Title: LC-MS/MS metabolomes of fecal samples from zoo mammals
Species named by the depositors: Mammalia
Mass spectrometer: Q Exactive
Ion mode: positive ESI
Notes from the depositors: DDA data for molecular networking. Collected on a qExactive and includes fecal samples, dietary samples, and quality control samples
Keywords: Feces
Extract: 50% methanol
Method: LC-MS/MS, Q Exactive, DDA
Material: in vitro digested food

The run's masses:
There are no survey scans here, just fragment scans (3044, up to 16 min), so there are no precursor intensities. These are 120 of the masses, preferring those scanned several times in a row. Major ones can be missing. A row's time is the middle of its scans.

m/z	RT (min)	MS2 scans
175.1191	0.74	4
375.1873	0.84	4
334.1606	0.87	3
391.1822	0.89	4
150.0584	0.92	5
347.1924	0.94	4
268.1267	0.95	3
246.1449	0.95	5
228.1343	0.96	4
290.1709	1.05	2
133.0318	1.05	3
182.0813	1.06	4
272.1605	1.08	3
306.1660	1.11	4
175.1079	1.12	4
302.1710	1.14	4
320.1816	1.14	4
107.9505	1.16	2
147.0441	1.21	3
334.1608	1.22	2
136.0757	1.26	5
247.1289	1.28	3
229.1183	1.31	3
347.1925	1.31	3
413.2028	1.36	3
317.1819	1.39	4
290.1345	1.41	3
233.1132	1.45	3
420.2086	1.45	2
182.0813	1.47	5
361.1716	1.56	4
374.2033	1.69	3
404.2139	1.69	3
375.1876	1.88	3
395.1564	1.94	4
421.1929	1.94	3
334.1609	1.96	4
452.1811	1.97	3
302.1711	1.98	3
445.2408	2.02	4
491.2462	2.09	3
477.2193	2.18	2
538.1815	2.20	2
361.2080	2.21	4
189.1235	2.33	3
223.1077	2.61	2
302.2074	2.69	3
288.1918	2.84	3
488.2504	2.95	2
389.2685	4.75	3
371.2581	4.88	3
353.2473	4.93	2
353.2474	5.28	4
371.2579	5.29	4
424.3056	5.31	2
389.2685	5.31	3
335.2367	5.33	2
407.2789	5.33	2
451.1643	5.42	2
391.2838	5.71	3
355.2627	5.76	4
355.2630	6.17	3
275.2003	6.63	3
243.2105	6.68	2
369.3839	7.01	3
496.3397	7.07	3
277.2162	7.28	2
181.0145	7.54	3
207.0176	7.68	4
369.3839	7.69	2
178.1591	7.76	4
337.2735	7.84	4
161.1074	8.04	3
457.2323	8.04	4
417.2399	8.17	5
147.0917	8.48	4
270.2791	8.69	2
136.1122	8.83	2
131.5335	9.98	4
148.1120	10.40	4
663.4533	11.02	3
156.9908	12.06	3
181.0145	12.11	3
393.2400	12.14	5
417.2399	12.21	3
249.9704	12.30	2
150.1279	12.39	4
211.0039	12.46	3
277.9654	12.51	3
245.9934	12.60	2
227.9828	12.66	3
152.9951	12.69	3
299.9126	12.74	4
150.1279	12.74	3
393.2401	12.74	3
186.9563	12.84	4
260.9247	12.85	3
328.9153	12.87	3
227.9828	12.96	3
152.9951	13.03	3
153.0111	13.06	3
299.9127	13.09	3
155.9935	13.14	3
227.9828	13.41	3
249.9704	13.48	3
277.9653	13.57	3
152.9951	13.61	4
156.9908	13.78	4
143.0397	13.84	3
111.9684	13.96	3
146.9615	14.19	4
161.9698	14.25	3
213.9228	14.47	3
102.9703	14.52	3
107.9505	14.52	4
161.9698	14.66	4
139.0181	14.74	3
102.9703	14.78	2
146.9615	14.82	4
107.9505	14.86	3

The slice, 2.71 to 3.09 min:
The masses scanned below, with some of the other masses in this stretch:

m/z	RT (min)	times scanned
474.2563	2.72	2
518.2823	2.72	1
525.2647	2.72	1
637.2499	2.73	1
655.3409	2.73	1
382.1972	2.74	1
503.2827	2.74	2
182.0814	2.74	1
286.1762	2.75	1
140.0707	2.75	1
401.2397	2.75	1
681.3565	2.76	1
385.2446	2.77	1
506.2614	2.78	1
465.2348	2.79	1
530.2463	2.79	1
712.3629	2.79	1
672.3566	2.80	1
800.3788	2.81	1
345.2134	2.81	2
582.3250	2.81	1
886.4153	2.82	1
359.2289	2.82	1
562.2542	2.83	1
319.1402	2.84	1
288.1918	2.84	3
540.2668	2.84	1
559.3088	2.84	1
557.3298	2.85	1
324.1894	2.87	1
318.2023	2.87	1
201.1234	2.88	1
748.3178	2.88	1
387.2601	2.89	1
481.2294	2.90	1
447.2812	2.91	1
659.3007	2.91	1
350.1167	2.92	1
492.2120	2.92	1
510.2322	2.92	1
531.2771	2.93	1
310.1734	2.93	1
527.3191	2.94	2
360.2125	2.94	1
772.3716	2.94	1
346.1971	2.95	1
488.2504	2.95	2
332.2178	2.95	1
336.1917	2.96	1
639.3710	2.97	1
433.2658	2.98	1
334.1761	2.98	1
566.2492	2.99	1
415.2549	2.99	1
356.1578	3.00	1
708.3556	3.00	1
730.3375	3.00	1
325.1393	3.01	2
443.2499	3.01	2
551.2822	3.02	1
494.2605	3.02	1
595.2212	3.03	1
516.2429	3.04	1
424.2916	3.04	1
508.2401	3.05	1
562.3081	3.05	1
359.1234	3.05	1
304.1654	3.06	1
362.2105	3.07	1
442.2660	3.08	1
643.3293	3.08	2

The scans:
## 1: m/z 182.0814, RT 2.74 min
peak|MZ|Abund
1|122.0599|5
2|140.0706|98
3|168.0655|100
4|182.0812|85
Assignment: Likely formula C9H11NO3 ([M+H]+, ion C9H12NO3+).
Fragment ions:
122.0599 C7H8NO+ (loss of C2H4O2)
140.0706 C7H10NO2+ (loss of C2H2O)
168.0655 C8H10NO3+ (loss of CH2)
182.0812 C9H12NO3+ (precursor)
Possible structures for C9H11NO3 [M+H]+ (probability):
0.12 methyl 5-methoxy-3-methylpyridine-2-carboxylate, COC(=O)c1ncc(OC)cc1C
0.08 methyl 4-methoxy-5-methylpyridine-2-carboxylate, COC(=O)c1cc(OC)c(C)cn1
0.03 methyl 6-methoxy-4-methylpyridine-2-carboxylate, COC(=O)c1cc(C)cc(OC)n1
0.77 something else

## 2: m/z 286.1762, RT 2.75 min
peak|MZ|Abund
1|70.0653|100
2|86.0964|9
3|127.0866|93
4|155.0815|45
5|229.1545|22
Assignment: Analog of diprotin A (CCC(C)C(N)C(=O)N1CCCC1C(=O)NC(C(=O)O)C(C)CC); mass difference -56.0626, -C4H8. That gives C13H23N3O4 ([M+H]+). The formula is firmer than the structure.
Fragment ions:
70.0653 C4H8N+
86.0964 C5H12N+
127.0866 C6H11N2O+ (loss of C7H13NO3)
155.0815 C7H11N2O2+ (loss of C6H13NO2)
229.1545 C11H21N2O3+ (loss of C2H3NO)

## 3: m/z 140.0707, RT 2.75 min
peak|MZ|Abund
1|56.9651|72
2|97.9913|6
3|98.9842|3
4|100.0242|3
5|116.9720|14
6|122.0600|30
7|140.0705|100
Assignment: Likely formula C7H9NO2 ([M+H]+, ion C7H10NO2+).

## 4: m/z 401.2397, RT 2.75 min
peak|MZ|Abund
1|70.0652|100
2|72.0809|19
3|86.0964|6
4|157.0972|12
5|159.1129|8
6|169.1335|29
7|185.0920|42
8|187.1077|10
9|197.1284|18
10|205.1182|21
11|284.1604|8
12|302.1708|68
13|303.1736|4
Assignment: Likely formula C18H32N4O6 ([M+H]+, ion C18H33N4O6+).
Fragment ions:
70.0652 C4H8N+
72.0809 C4H10N+
86.0964 C5H12N+
157.0972 C7H13N2O2+
159.1129 C7H15N2O2+
169.1335 C9H17N2O+
185.0920 C8H13N2O3+
187.1077 C8H15N2O3+
197.1284 C10H17N2O2+
205.1182 C8H17N2O4+ (loss of C10H16N2O2)
284.1604 C13H22N3O4+ (loss of C5H11NO2)
302.1708 C13H24N3O5+ (loss of C5H9NO)
Possible structures for C18H32N4O6 [M+H]+ (probability):
0.22 CC(C)C(N)C(=O)N1CCCC1C(=O)NC(CO)C(=O)NC(C(=O)O)C(C)C (in silico)
0.78 something else

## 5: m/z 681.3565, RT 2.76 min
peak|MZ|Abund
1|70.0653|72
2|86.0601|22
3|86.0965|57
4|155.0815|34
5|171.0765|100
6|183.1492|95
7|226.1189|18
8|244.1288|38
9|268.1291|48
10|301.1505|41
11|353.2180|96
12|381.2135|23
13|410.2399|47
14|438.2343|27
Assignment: Likely formula C30H48N8O10 ([M+H]+, ion C30H49N8O10+).
Fragment ions:
70.0653 C4H8N+
86.0601 C4H8NO+
86.0965 C5H12N+
155.0815 C7H11N2O2+
171.0765 C7H11N2O3+
183.1492 C10H19N2O+
226.1189 C10H16N3O3+
244.1288 C10H18N3O4+
268.1291 C12H18N3O4+
301.1505 C12H21N4O5+
353.2180 C17H29N4O4+
410.2399 C19H32N5O5+

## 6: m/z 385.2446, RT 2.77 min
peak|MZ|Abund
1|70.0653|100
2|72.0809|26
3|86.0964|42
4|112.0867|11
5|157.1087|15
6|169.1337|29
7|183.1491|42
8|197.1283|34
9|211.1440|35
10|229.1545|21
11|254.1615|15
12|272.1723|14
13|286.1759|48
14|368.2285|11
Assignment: Likely formula C18H32N4O5 ([M+H]+, ion C18H33N4O5+).
Fragment ions:
70.0653 C4H8N+
72.0809 C4H10N+
86.0964 C5H12N+
112.0867 C5H10N3+
157.1087 C6H13N4O+
169.1337 C9H17N2O+
183.1491 C10H19N2O+
197.1283 C10H17N2O2+ (loss of C8H16N2O3)
211.1440 C11H19N2O2+ (loss of C7H14N2O3)
229.1545 C11H21N2O3+ (loss of C7H12N2O2)
254.1615 C13H22N2O3+•
286.1759 C13H24N3O4+ (loss of C5H9NO)
Possible structures for C18H32N4O5 [M+H]+ (probability):
0.14 CC(C)CC(NC(=O)C1CCCN1C(=O)C(N)C(C)C)C(=O)NCC(=O)O (in silico)
0.05 CCC(C)C(NC(=O)C1CCCN1C(=O)C(N)C(C)C)C(=O)NCC(=O)O (in silico)
0.81 something else

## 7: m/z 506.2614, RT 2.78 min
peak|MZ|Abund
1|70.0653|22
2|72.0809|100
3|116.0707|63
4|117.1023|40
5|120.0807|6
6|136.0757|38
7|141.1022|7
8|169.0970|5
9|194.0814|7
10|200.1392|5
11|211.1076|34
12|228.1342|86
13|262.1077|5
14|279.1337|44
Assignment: Likely formula C24H35N5O7 ([M+H]+, ion C24H36N5O7+).
Fragment ions:
70.0653 C4H8N+
72.0809 C4H10N+
116.0707 C5H10NO2+
117.1023 C5H13N2O+
120.0807 C8H10N+
136.0757 C8H10NO+
141.1022 C7H13N2O+
169.0970 C8H13N2O2+
194.0814 C10H12NO3+
200.1392 C9H18N3O2+
211.1076 C10H15N2O3+
228.1342 C10H18N3O3+
262.1077 C14H16NO4+
279.1337 C14H19N2O4+
Possible structures for C24H35N5O7 [M+H]+ (probability):
0.22 CC(C)C(N)C(=O)NC(CCC(N)=O)C(=O)NC(Cc1ccc(O)cc1)C(=O)N1CCCC1C(=O)O (in silico)
0.78 something else

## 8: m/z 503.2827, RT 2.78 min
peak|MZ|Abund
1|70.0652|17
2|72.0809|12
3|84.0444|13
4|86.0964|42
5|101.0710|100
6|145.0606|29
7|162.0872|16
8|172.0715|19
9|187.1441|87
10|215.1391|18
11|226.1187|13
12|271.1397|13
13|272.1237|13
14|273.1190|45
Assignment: Likely formula C21H38N6O8 ([M+H]+, ion C21H39N6O8+).
Fragment ions:
70.0652 C4H8N+
72.0809 C4H10N+
84.0444 C4H6NO+
86.0964 C5H12N+
101.0710 C4H9N2O+
145.0606 C5H9N2O3+
162.0872 C5H12N3O3+
172.0715 C6H10N3O3+
187.1441 C9H19N2O2+
215.1391 C10H19N2O3+
226.1187 C10H16N3O3+
271.1397 C11H19N4O4+
272.1237 C11H18N3O5+
273.1190 C10H17N4O5+

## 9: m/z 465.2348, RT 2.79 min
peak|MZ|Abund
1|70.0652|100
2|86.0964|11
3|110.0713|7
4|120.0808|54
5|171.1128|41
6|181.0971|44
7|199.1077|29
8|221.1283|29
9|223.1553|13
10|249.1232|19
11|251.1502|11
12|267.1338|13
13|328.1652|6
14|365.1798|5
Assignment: Likely formula C22H32N4O7 ([M+H]+, ion C22H33N4O7+). Class: Polypeptides.
Fragment ions:
70.0652 C4H8N+
86.0964 C5H12N+
110.0713 C5H8N3+
120.0808 C8H10N+
171.1128 C8H15N2O2+
181.0971 C9H13N2O2+
199.1077 C9H15N2O3+
221.1283 C12H17N2O2+
223.1553 C11H19N4O+
249.1232 C13H17N2O3+
251.1502 C12H19N4O2+
267.1338 C13H19N2O4+ (loss of C9H14N2O3)
328.1652 C18H22N3O3+ (loss of C4H11NO4)
Possible structures for C22H32N4O7 [M+H]+ (probability):
0.15 CC(O)C(NC(=O)C(Cc1ccccc1)NC(=O)C(NC(=O)C1CCCN1)C(C)O)C(=O)O (in silico)
0.85 something else

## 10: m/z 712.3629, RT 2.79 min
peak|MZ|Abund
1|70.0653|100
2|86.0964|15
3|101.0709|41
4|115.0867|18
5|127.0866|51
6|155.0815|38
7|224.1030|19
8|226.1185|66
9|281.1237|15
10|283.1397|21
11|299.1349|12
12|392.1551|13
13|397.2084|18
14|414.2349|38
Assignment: Likely formula C30H49N9O11 ([M+H]+, ion C30H50N9O11+). Class: Polypeptides.
Fragment ions:
70.0653 C4H8N+
86.0964 C5H12N+
101.0709 C4H9N2O+
115.0867 C5H11N2O+
127.0866 C6H11N2O+
155.0815 C7H11N2O2+
224.1030 C10H14N3O3+
226.1185 C10H16N3O3+
283.1397 C12H19N4O4+
299.1349 C12H19N4O5+
392.1551 C16H26NO10+

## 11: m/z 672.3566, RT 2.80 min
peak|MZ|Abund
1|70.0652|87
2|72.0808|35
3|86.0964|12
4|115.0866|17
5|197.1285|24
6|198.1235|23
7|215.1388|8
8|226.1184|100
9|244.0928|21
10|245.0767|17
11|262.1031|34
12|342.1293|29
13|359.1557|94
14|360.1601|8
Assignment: The ion is C29H50N7O11+. Class: Carboxylic acids and derivatives.
Fragment ions:
70.0652 C4H8N+
72.0808 C4H10N+
86.0964 C5H12N+
115.0866 C5H11N2O+
197.1285 C10H17N2O2+
198.1235 C9H16N3O2+
215.1388 C10H19N2O3+
226.1184 C10H16N3O3+
244.0928 C9H14N3O5+
245.0767 C9H13N2O6+
262.1031 C9H16N3O6+
342.1293 C14H20N3O7+

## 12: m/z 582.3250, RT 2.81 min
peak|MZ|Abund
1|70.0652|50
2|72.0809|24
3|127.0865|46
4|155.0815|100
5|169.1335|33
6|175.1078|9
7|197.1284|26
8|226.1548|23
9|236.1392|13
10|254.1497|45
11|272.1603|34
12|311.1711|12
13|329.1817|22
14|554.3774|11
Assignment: Likely formula C26H43N7O8 ([M+H]+, ion C26H44N7O8+).
Fragment ions:
70.0652 C4H8N+
72.0809 C4H10N+
127.0865 C6H11N2O+
155.0815 C7H11N2O2+
169.1335 C9H17N2O+
175.1078 C7H15N2O3+
197.1284 C10H17N2O2+
226.1548 C11H20N3O2+
236.1392 C12H18N3O2+
254.1497 C12H20N3O3+
272.1603 C12H22N3O4+
311.1711 C14H23N4O4+
329.1817 C14H25N4O5+
Possible structures for C26H43N7O8 [M+H]+ (probability):
0.18 CC(C)C(NC(=O)C1CCCN1C(=O)CN)C(=O)NCC(=O)N1CCCC1C(=O)NC(C(=O)NCC(=O)O)C(C)C (in silico)
0.82 something else

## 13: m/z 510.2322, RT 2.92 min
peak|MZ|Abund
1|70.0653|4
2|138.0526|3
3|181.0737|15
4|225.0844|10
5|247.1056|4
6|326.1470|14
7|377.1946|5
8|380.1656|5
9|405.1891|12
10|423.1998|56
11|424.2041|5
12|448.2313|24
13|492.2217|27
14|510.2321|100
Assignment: Likely formula C24H33N5O6 ([M+Na]+, ion C24H33N5NaO6+).
Fragment ions:
70.0653 C4H8N+
138.0526 C5H9NNaO2+
181.0737 C10H10N2Na+
225.0844 C8H14N2NaO4+
247.1056 C11H16N2NaO3+
326.1470 C16H21N3NaO3+ (loss of C8H12N2O3)
405.1891 C21H26N4NaO3+ (loss of C3H7NO3)
423.1998 C21H28N4NaO4+ (loss of C3H5NO2)
448.2313 C23H31N5NaO3+ (loss of CH2O3)
492.2217 C24H31N5NaO5+ (loss of H2O)
510.2321 C24H33N5NaO6+ (precursor)
Possible structures for C24H33N5O6 [M+Na]+ (probability):
0.22 CC(C)C(NC(=O)C(N)Cc1c[nH]c2ccccc12)C(=O)N1CCCC1C(=O)NC(CO)C(=O)O (in silico)
0.78 something else

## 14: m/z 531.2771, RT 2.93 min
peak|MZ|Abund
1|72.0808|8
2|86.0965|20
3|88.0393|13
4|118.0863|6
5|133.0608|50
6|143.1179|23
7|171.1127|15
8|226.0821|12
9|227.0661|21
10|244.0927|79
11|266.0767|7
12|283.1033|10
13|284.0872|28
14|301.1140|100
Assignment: Likely formula C22H38N6O9 ([M+H]+, ion C22H39N6O9+).
Fragment ions:
72.0808 C4H10N+
86.0965 C5H12N+
88.0393 C3H6NO2+
118.0863 C5H12NO2+
133.0608 C4H9N2O3+
143.1179 C7H15N2O+
171.1127 C8H15N2O2+
226.0821 C9H12N3O4+
227.0661 C9H11N2O5+
244.0927 C9H14N3O5+
266.0767 C11H12N3O5+
283.1033 C11H15N4O5+
284.0872 C11H14N3O6+
301.1140 C11H17N4O6+

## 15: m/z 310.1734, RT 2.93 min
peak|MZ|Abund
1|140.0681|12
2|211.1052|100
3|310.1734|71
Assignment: Likely formula C13H25N3O4 ([M+Na]+, ion C13H25N3NaO4+). Class: Polypeptides.
Fragment ions:
140.0681 C5H11NNaO2+ (loss of C8H14N2O2)
211.1052 C8H16N2NaO3+ (loss of C5H9NO)
310.1734 C13H25N3NaO4+ (precursor)

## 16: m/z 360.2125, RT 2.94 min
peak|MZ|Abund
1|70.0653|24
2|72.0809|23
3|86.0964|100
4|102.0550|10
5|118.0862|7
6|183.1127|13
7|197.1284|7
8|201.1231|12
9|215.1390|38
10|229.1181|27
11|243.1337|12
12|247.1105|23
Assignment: Likely formula C16H29N3O6 ([M+H]+, ion C16H30N3O6+).
Fragment ions:
70.0653 C4H8N+
72.0809 C4H10N+
86.0964 C5H12N+
102.0550 C4H8NO2+
118.0862 C5H12NO2+
183.1127 C9H15N2O2+ (loss of C7H15NO4)
197.1284 C10H17N2O2+ (loss of C6H13NO4)
201.1231 C9H17N2O3+ (loss of C7H13NO3)
215.1390 C10H19N2O3+ (loss of C6H11NO3)
229.1181 C10H17N2O4+ (loss of C6H13NO2)
243.1337 C11H19N2O4+ (loss of C5H11NO2)
Possible structures for C16H29N3O6 [M+H]+ (probability):
0.43 Ile-Glu-Val, CCC(C)C(N)C(=O)NC(CCC(=O)O)C(=O)NC(C(=O)O)C(C)C
0.09 Leu-Glu-Val, CC(C)CC(N)C(=O)NC(CCC(=O)O)C(=O)NC(C(=O)O)C(C)C
0.48 something else

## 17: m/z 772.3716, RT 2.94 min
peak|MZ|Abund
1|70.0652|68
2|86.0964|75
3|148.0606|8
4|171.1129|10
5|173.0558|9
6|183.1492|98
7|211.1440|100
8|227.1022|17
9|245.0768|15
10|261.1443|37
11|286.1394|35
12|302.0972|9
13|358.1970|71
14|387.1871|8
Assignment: Likely formula C33H53N7O14 ([M+H]+, ion C33H54N7O14+). Class: Polypeptides.
Fragment ions:
70.0652 C4H8N+
86.0964 C5H12N+
148.0606 C5H10NO4+
171.1129 C8H15N2O2+
173.0558 C6H9N2O4+
183.1492 C10H19N2O+
211.1440 C11H19N2O2+
227.1022 C10H15N2O4+
245.0768 C9H13N2O6+
261.1443 C11H21N2O5+
286.1394 C12H20N3O5+
358.1970 C16H28N3O6+

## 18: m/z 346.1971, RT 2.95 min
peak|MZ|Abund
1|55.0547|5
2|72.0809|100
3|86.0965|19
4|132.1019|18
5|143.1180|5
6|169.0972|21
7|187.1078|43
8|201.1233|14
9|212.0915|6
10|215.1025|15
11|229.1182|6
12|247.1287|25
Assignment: Likely formula C15H27N3O6 ([M+H]+, ion C15H28N3O6+).
Fragment ions:
55.0547 C4H7+
72.0809 C4H10N+
86.0965 C5H12N+
132.1019 C6H14NO2+
143.1180 C7H15N2O+
169.0972 C8H13N2O2+ (loss of C7H15NO4)
187.1078 C8H15N2O3+ (loss of C7H13NO3)
201.1233 C9H17N2O3+ (loss of C6H11NO3)
212.0915 C10H14NO4+ (loss of C5H14N2O2)
215.1025 C9H15N2O4+ (loss of C6H13NO2)
229.1182 C10H17N2O4+ (loss of C5H11NO2)
247.1287 C10H19N2O5+ (loss of C5H9NO)
Possible structures for C15H27N3O6 [M+H]+ (probability):
0.09 Val-Asp-Ile, CCC(C)C(NC(=O)C(CC(=O)O)NC(=O)C(N)C(C)C)C(=O)O
0.07 Val-Asp-Leu, CC(C)CC(NC(=O)C(CC(=O)O)NC(=O)C(N)C(C)C)C(=O)O
0.84 something else

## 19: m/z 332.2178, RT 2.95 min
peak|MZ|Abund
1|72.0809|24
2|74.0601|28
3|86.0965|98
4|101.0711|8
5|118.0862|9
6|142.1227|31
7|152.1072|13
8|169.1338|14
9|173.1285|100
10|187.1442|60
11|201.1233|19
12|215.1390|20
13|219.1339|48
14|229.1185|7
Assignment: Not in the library, but it fragments like Thr-Ile (CCC(C)C(NC(=O)C(N)C(C)O)C(=O)O) offset by +99.0684 = +C5H9NO. Formula C15H29N3O5, [M+H]+. The formula is firmer than the structure.
Fragment ions:
72.0809 C4H10N+
74.0601 C3H8NO+
86.0965 C5H12N+
101.0711 C4H9N2O+
142.1227 C8H16NO+ (loss of C7H14N2O4)
169.1338 C9H17N2O+ (loss of C6H13NO4)
173.1285 C8H17N2O2+ (loss of C7H13NO3)
187.1442 C9H19N2O2+ (loss of C6H11NO3)
201.1233 C9H17N2O3+ (loss of C6H13NO2)
215.1390 C10H19N2O3+ (loss of C5H11NO2)
219.1339 C9H19N2O4+ (loss of C6H11NO)

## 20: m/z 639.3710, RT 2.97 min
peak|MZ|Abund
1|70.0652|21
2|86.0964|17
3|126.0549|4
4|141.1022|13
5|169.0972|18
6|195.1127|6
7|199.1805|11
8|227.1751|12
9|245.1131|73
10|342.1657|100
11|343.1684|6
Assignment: Likely formula C30H50N6O9 ([M+H]+, ion C30H51N6O9+).
Fragment ions:
70.0652 C4H8N+
86.0964 C5H12N+
126.0549 C6H8NO2+
141.1022 C7H13N2O+
169.0972 C8H13N2O2+
195.1127 C10H15N2O2+
199.1805 C11H23N2O+
227.1751 C12H23N2O2+
245.1131 C10H17N2O5+
342.1657 C15H24N3O6+
Possible structures for C30H50N6O9 [M+H]+ (probability):
0.08 CCC(C)C(N)C(=O)NC(C(=O)NC(C)C(=O)N1CCCC1C(=O)N1CCCC1C(=O)NC(CCC(=O)O)C(=O)O)C(C)CC (in silico)
0.03 CCC(C)C(N)C(=O)NC(CC(C)C)C(=O)NC(C)C(=O)N1CCCC1C(=O)N1CCCC1C(=O)NC(CCC(=O)O)C(=O)O (in silico)
0.89 something else

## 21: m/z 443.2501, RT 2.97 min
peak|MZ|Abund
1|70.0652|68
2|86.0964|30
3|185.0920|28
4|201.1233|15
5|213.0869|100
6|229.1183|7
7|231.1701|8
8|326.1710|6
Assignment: Likely formula C20H34N4O7 ([M+H]+, ion C20H35N4O7+).
Fragment ions:
70.0652 C4H8N+
86.0964 C5H12N+
185.0920 C8H13N2O3+
201.1233 C9H17N2O3+
213.0869 C9H13N2O4+
229.1183 C10H17N2O4+
231.1701 C11H23N2O3+
326.1710 C15H24N3O5+ (loss of C5H11NO2)
Possible structures for C20H34N4O7 [M+H]+ (probability):
0.06 CC(C)CC(NC(=O)C(CC(=O)O)NC(=O)C1CCCN1)C(=O)NC(C(=O)O)C(C)C (in silico)
0.04 CCC(C)C(NC(=O)C(CC(=O)O)NC(=O)C1CCCN1)C(=O)NC(C(=O)O)C(C)C (in silico)
0.90 something else

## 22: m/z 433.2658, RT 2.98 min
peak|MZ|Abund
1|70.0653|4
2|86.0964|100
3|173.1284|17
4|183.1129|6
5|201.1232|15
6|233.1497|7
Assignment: Likely formula C19H36N4O7 ([M+H]+, ion C19H37N4O7+).
Fragment ions:
70.0653 C4H8N+
86.0964 C5H12N+
173.1284 C8H17N2O2+
183.1129 C9H15N2O2+
201.1232 C9H17N2O3+
233.1497 C10H21N2O4+

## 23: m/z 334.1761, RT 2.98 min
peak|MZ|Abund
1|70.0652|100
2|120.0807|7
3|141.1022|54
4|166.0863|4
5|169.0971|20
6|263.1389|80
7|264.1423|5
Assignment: Likely Ala-Pro-Phe, CC(N)C(=O)N1CCCC1C(=O)NC(Cc1ccccc1)C(=O)O or a close isomer (C17H23N3O4, [M+H]+). Class: Polypeptides.
Fragment ions:
70.0652 C4H8N+
120.0807 C8H10N+
141.1022 C7H13N2O+ (loss of C10H11NO3)
166.0863 C9H12NO2+ (loss of C8H12N2O2)
169.0971 C8H13N2O2+ (loss of C9H11NO2)
263.1389 C14H19N2O3+ (loss of C3H5NO)

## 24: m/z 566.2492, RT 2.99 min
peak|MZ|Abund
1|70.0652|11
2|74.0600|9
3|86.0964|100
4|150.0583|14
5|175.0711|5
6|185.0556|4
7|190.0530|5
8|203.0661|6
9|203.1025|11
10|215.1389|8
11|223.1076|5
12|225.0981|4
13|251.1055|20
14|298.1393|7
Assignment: The ion is C22H40N5O10S+.
Fragment ions:
70.0652 C4H8N+
74.0600 C3H8NO+
86.0964 C5H12N+
150.0583 C5H12NO2S+
175.0711 C6H11N2O4+
185.0556 C7H9N2O4+
190.0530 C7H12NO3S+
203.0661 C7H11N2O5+
203.1025 C8H15N2O4+
215.1389 C10H19N2O3+
223.1076 C11H15N2O3+
225.0981 C9H13N4O3+
251.1055 C9H19N2O4S+
298.1393 C13H20N3O5+

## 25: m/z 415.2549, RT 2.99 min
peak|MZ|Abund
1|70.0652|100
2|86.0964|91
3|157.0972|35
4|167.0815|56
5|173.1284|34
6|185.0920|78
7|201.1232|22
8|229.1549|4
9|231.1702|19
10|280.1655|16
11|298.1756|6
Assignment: Likely formula C19H34N4O6 ([M+H]+, ion C19H35N4O6+). Class: Polypeptides.
Fragment ions:
70.0652 C4H8N+
86.0964 C5H12N+
157.0972 C7H13N2O2+
167.0815 C8H11N2O2+
173.1284 C8H17N2O2+
185.0920 C8H13N2O3+
201.1232 C9H17N2O3+
229.1549 C11H21N2O3+ (loss of C8H14N2O3)
231.1702 C11H23N2O3+ (loss of C8H12N2O3)
280.1655 C14H22N3O3+ (loss of C5H13NO3)
298.1756 C14H24N3O4+ (loss of C5H11NO2)
Possible structures for C19H34N4O6 [M+H]+ (probability):
0.17 CCC(C)C(NC(=O)C(CO)NC(=O)C1CCCN1)C(=O)NC(C(=O)O)C(C)C (in silico)
0.03 CC(C)CC(NC(=O)C(CO)NC(=O)C1CCCN1)C(=O)NC(C(=O)O)C(C)C (in silico)
0.80 something else

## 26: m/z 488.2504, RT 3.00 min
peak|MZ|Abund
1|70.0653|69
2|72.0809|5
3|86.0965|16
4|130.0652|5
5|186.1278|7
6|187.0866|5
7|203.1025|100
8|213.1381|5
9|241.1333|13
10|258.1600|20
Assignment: Elutes with scan 13, and together they fit one molecule, C24H33N5O6, as [M+Na]+ there and [M+H]+ here. That would make the ion C24H34N5O6+.
Fragment ions:
70.0653 C4H8N+
72.0809 C4H10N+
86.0965 C5H12N+
130.0652 C9H8N+
186.1278 C13H16N+
187.0866 C11H11N2O+
203.1025 C8H15N2O4+
213.1381 C14H17N2+
241.1333 C15H17N2O+
258.1600 C15H20N3O+

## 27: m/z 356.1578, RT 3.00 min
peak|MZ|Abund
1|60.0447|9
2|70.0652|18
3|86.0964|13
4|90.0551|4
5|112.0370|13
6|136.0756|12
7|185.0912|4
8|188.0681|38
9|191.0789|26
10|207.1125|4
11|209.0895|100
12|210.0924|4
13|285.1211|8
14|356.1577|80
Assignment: Elutes with scan 23, and the two masses fit one molecule, C17H23N3O4, as [M+H]+ there and [M+Na]+ here. [M+Na]+ of C17H23N3O4; a weak lead is Ala-Pro-Phe, CC(N)C(=O)N1CCCC1C(=O)NC(Cc1ccccc1)C(=O)O or something close to it. This ion alone may not settle the call.
Fragment ions:
60.0447 C2H6NO+
70.0652 C4H8N+
86.0964 C5H12N+
90.0551 C3H8NO2+
112.0370 C3H7NNaO2+
136.0756 C8H10NO+
185.0912 C8H13N2O3+ (loss of C9H10NNaO)
188.0681 C9H11NNaO2+ (loss of C8H12N2O2)
191.0789 C8H12N2NaO2+ (loss of C9H11NO2)
207.1125 C11H15N2O2+ (loss of C6H8NNaO2)
209.0895 C8H14N2NaO3+ (loss of C9H9NO)
285.1211 C14H18N2NaO3+ (loss of C3H5NO)
356.1577 C17H23N3NaO4+ (precursor)

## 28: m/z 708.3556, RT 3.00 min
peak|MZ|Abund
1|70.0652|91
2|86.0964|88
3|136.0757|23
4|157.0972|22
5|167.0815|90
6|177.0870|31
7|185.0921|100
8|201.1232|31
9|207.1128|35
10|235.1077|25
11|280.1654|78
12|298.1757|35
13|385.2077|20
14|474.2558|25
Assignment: Likely formula C32H49N7O11 ([M+H]+, ion C32H50N7O11+). Class: Polypeptides.
Fragment ions:
70.0652 C4H8N+
86.0964 C5H12N+
136.0757 C8H10NO+
157.0972 C7H13N2O2+
167.0815 C8H11N2O2+
177.0870 C6H13N2O4+
185.0921 C8H13N2O3+
201.1232 C9H17N2O3+
207.1128 C11H15N2O2+
235.1077 C12H15N2O3+
280.1654 C14H22N3O3+
298.1757 C14H24N3O4+
474.2558 C20H36N5O8+

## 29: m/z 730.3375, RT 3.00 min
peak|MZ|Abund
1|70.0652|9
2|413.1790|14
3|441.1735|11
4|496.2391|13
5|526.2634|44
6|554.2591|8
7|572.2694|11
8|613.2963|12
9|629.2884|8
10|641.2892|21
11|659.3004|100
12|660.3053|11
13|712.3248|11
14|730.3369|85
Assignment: Comes out with scan 28, and together they fit one molecule, C32H49N7O11, as [M+H]+ there and [M+Na]+ here. That would make the ion C32H49N7NaO11+.
Fragment ions:
70.0652 C4H8N+
572.2694 C26H39N5NaO8+ (loss of C6H10N2O3)
641.2892 C29H42N6NaO9+ (loss of C3H7NO2)
659.3004 C29H44N6NaO10+ (loss of C3H5NO)
730.3369 C32H49N7NaO11+ (precursor)

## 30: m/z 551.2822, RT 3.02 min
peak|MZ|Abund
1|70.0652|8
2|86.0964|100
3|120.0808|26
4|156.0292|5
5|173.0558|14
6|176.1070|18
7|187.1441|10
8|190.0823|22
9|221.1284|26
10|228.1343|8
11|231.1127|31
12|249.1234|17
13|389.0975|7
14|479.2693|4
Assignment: Likely formula C25H38N6O8 ([M+H]+, ion C25H39N6O8+). Class: Carboxylic acids and derivatives.
Fragment ions:
70.0652 C4H8N+
86.0964 C5H12N+
120.0808 C8H10N+
156.0292 C6H6NO4+
173.0558 C6H9N2O4+
176.1070 C11H14NO+
187.1441 C9H19N2O2+
190.0823 C6H12N3O4+
221.1284 C12H17N2O2+
228.1343 C10H18N3O3+
231.1127 C13H15N2O2+
249.1234 C13H17N2O3+
Possible structures for C25H38N6O8 [M+H]+ (probability):
0.10 CCC(C)C(NC(=O)C(NC(=O)C(N)Cc1ccccc1)C(C)O)C(=O)NC(CC(N)=O)C(=O)NCC(=O)O (in silico)
0.90 something else

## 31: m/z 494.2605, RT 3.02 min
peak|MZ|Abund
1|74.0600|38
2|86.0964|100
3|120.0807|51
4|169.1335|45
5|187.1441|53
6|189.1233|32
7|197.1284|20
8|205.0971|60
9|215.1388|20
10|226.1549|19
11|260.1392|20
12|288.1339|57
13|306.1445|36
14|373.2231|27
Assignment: Likely formula C23H35N5O7 ([M+H]+, ion C23H36N5O7+).
Fragment ions:
74.0600 C3H8NO+
86.0964 C5H12N+
120.0807 C8H10N+
169.1335 C9H17N2O+
187.1441 C9H19N2O2+
189.1233 C8H17N2O3+
197.1284 C10H17N2O2+
205.0971 C11H13N2O2+
215.1388 C10H19N2O3+
226.1549 C11H20N3O2+
260.1392 C14H18N3O2+
288.1339 C15H18N3O3+
306.1445 C15H20N3O4+ (loss of C8H16N2O3)

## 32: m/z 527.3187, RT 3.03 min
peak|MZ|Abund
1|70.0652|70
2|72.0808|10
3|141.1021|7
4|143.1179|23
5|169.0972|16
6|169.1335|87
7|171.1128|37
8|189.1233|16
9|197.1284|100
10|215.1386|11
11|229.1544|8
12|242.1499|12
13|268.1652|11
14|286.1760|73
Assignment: Likely formula C24H42N6O7 ([M+H]+, ion C24H43N6O7+).
Fragment ions:
70.0652 C4H8N+
72.0808 C4H10N+
141.1021 C7H13N2O+
143.1179 C7H15N2O+
169.0972 C8H13N2O2+
169.1335 C9H17N2O+
171.1128 C8H15N2O2+
189.1233 C8H17N2O3+
197.1284 C10H17N2O2+
215.1386 C10H19N2O3+
229.1544 C11H21N2O3+
242.1499 C11H20N3O3+
268.1652 C13H22N3O3+
286.1760 C13H24N3O4+

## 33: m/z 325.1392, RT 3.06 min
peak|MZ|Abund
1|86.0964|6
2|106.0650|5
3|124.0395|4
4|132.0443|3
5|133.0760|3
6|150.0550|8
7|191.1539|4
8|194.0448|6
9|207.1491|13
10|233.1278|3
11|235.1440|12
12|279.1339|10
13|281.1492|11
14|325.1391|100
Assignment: Likely formula C15H20N2O6 ([M+H]+, ion C15H21N2O6+).
Fragment ions:
86.0964 C5H12N+
106.0650 C7H8N+
124.0395 C6H6NO2+
132.0443 C8H6NO+ (loss of C7H15NO5)
133.0760 C8H9N2+ (loss of C7H12O6)
150.0550 C8H8NO2+ (loss of C7H13NO4)
191.1539 C12H19N2+ (loss of C3H2O6)
194.0448 C9H8NO4+ (loss of C6H13NO2)
207.1491 C12H19N2O+ (loss of C3H2O5)
233.1278 C13H17N2O2+ (loss of C2H4O4)
235.1440 C13H19N2O2+ (loss of C2H2O4)
279.1339 C14H19N2O4+ (loss of CH2O2)
281.1492 C14H21N2O4+ (loss of CO2)
325.1391 C15H21N2O6+ (precursor)
Possible structures for C15H20N2O6 [M+H]+ (probability):
0.24 CCC(C)C(N=CC=C1C=C(C(=O)O)NC(C(=O)O)C1)C(=O)O
0.16 CC(C)CC(N=CC=C1C=C(C(=O)O)NC(C(=O)O)C1)C(=O)O
0.05 CCCCC(N=CC=C1C=C(C(=O)O)NC(C(=O)O)C1)C(=O)O
0.55 something else

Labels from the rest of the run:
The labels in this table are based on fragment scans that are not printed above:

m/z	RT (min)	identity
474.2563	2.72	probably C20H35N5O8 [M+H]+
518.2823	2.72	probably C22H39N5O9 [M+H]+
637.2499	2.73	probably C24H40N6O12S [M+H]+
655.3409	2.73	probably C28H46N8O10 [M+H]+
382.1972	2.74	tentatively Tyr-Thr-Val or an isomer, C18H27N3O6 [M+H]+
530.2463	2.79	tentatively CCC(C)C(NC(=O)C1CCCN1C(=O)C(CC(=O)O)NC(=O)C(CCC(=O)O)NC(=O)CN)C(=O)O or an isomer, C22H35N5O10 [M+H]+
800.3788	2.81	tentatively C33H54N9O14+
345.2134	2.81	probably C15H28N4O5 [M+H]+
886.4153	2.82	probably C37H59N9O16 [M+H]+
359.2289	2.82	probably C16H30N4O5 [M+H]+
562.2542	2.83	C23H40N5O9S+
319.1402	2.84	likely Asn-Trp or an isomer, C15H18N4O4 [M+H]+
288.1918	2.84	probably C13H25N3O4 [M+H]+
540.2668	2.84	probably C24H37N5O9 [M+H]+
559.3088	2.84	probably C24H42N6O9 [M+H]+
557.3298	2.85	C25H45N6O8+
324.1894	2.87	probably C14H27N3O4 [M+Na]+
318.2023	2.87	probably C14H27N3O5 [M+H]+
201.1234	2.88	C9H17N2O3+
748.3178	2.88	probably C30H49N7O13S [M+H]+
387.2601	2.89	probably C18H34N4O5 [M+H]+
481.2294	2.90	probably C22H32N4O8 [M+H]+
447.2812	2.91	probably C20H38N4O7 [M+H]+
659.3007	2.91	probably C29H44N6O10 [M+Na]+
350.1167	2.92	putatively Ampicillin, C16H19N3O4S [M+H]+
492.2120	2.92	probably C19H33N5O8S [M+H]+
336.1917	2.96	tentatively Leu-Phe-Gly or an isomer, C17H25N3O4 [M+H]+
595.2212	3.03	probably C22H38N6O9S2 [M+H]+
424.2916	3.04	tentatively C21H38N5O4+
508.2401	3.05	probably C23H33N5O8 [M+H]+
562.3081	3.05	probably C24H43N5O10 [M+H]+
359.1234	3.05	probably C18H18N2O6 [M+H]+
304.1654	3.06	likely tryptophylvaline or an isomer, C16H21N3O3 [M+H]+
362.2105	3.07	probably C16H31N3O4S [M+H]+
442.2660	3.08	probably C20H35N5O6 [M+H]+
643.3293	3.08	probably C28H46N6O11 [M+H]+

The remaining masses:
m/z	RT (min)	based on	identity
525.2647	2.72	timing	probably [M+Na]+ of the molecule that gives 503.2827 (C21H38N6O8)
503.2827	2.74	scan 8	probably C21H38N6O8 [M+H]+
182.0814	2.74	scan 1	probably C9H11NO3 [M+H]+
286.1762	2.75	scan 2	probably C13H23N3O4 [M+H]+
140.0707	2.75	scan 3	probably C7H9NO2 [M+H]+
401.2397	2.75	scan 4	probably C18H32N4O6 [M+H]+
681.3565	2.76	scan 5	probably C30H48N8O10 [M+H]+
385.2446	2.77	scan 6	probably C18H32N4O5 [M+H]+
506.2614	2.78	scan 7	probably C24H35N5O7 [M+H]+
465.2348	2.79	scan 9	probably C22H32N4O7 [M+H]+
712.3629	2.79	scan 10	probably C30H49N9O11 [M+H]+
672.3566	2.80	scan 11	C29H50N7O11+
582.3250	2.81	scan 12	probably C26H43N7O8 [M+H]+
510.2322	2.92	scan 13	probably C24H33N5O6 [M+Na]+
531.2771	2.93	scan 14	probably C22H38N6O9 [M+H]+
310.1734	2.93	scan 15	probably C13H25N3O4 [M+Na]+
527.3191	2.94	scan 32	probably C24H42N6O7 [M+H]+
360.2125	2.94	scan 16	probably C16H29N3O6 [M+H]+
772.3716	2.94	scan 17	probably C33H53N7O14 [M+H]+
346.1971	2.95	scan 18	probably C15H27N3O6 [M+H]+
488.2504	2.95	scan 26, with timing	probably [M+H]+ of the molecule that gives 510.2322 (C24H33N5O6)
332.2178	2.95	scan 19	probably C15H29N3O5 [M+H]+
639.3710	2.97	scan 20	probably C30H50N6O9 [M+H]+
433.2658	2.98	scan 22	probably C19H36N4O7 [M+H]+
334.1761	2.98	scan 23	likely Ala-Pro-Phe or an isomer, C17H23N3O4 [M+H]+
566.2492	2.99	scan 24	C22H40N5O10S+
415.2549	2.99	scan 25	probably C19H34N4O6 [M+H]+
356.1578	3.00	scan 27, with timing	probably [M+Na]+ of the molecule that gives 334.1761 (likely Ala-Pro-Phe or an isomer)
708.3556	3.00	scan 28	probably C32H49N7O11 [M+H]+
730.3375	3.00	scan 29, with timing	probably [M+Na]+ of the molecule that gives 708.3556 (C32H49N7O11)
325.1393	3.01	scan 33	probably C15H20N2O6 [M+H]+
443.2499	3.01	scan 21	probably C20H34N4O7 [M+H]+
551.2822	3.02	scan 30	probably C25H38N6O8 [M+H]+
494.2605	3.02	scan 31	probably C23H35N5O7 [M+H]+
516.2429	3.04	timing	probably [M+Na]+ of the molecule that gives 494.2605 (C23H35N5O7)

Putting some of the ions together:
- At 2.74 min, 2 masses probably come from one molecule, C21H38N6O8: 503.2827 [M+H]+ and 525.2647 [M+Na]+.
- At 2.92 min, 2 masses probably come from one molecule, C24H33N5O6: 510.2322 [M+Na]+ and 488.2504 [M+H]+.
- At 2.98 min, 2 masses probably come from one molecule, likely Ala-Pro-Phe or an isomer (C17H23N3O4): 334.1761 [M+H]+ and 356.1578 [M+Na]+.
- At 3.00 min, 2 masses probably come from one molecule, C32H49N7O11: 708.3556 [M+H]+ and 730.3375 [M+Na]+.
- At 3.02 min, 2 masses probably come from one molecule, C23H35N5O7: 494.2605 [M+H]+ and 516.2429 [M+Na]+.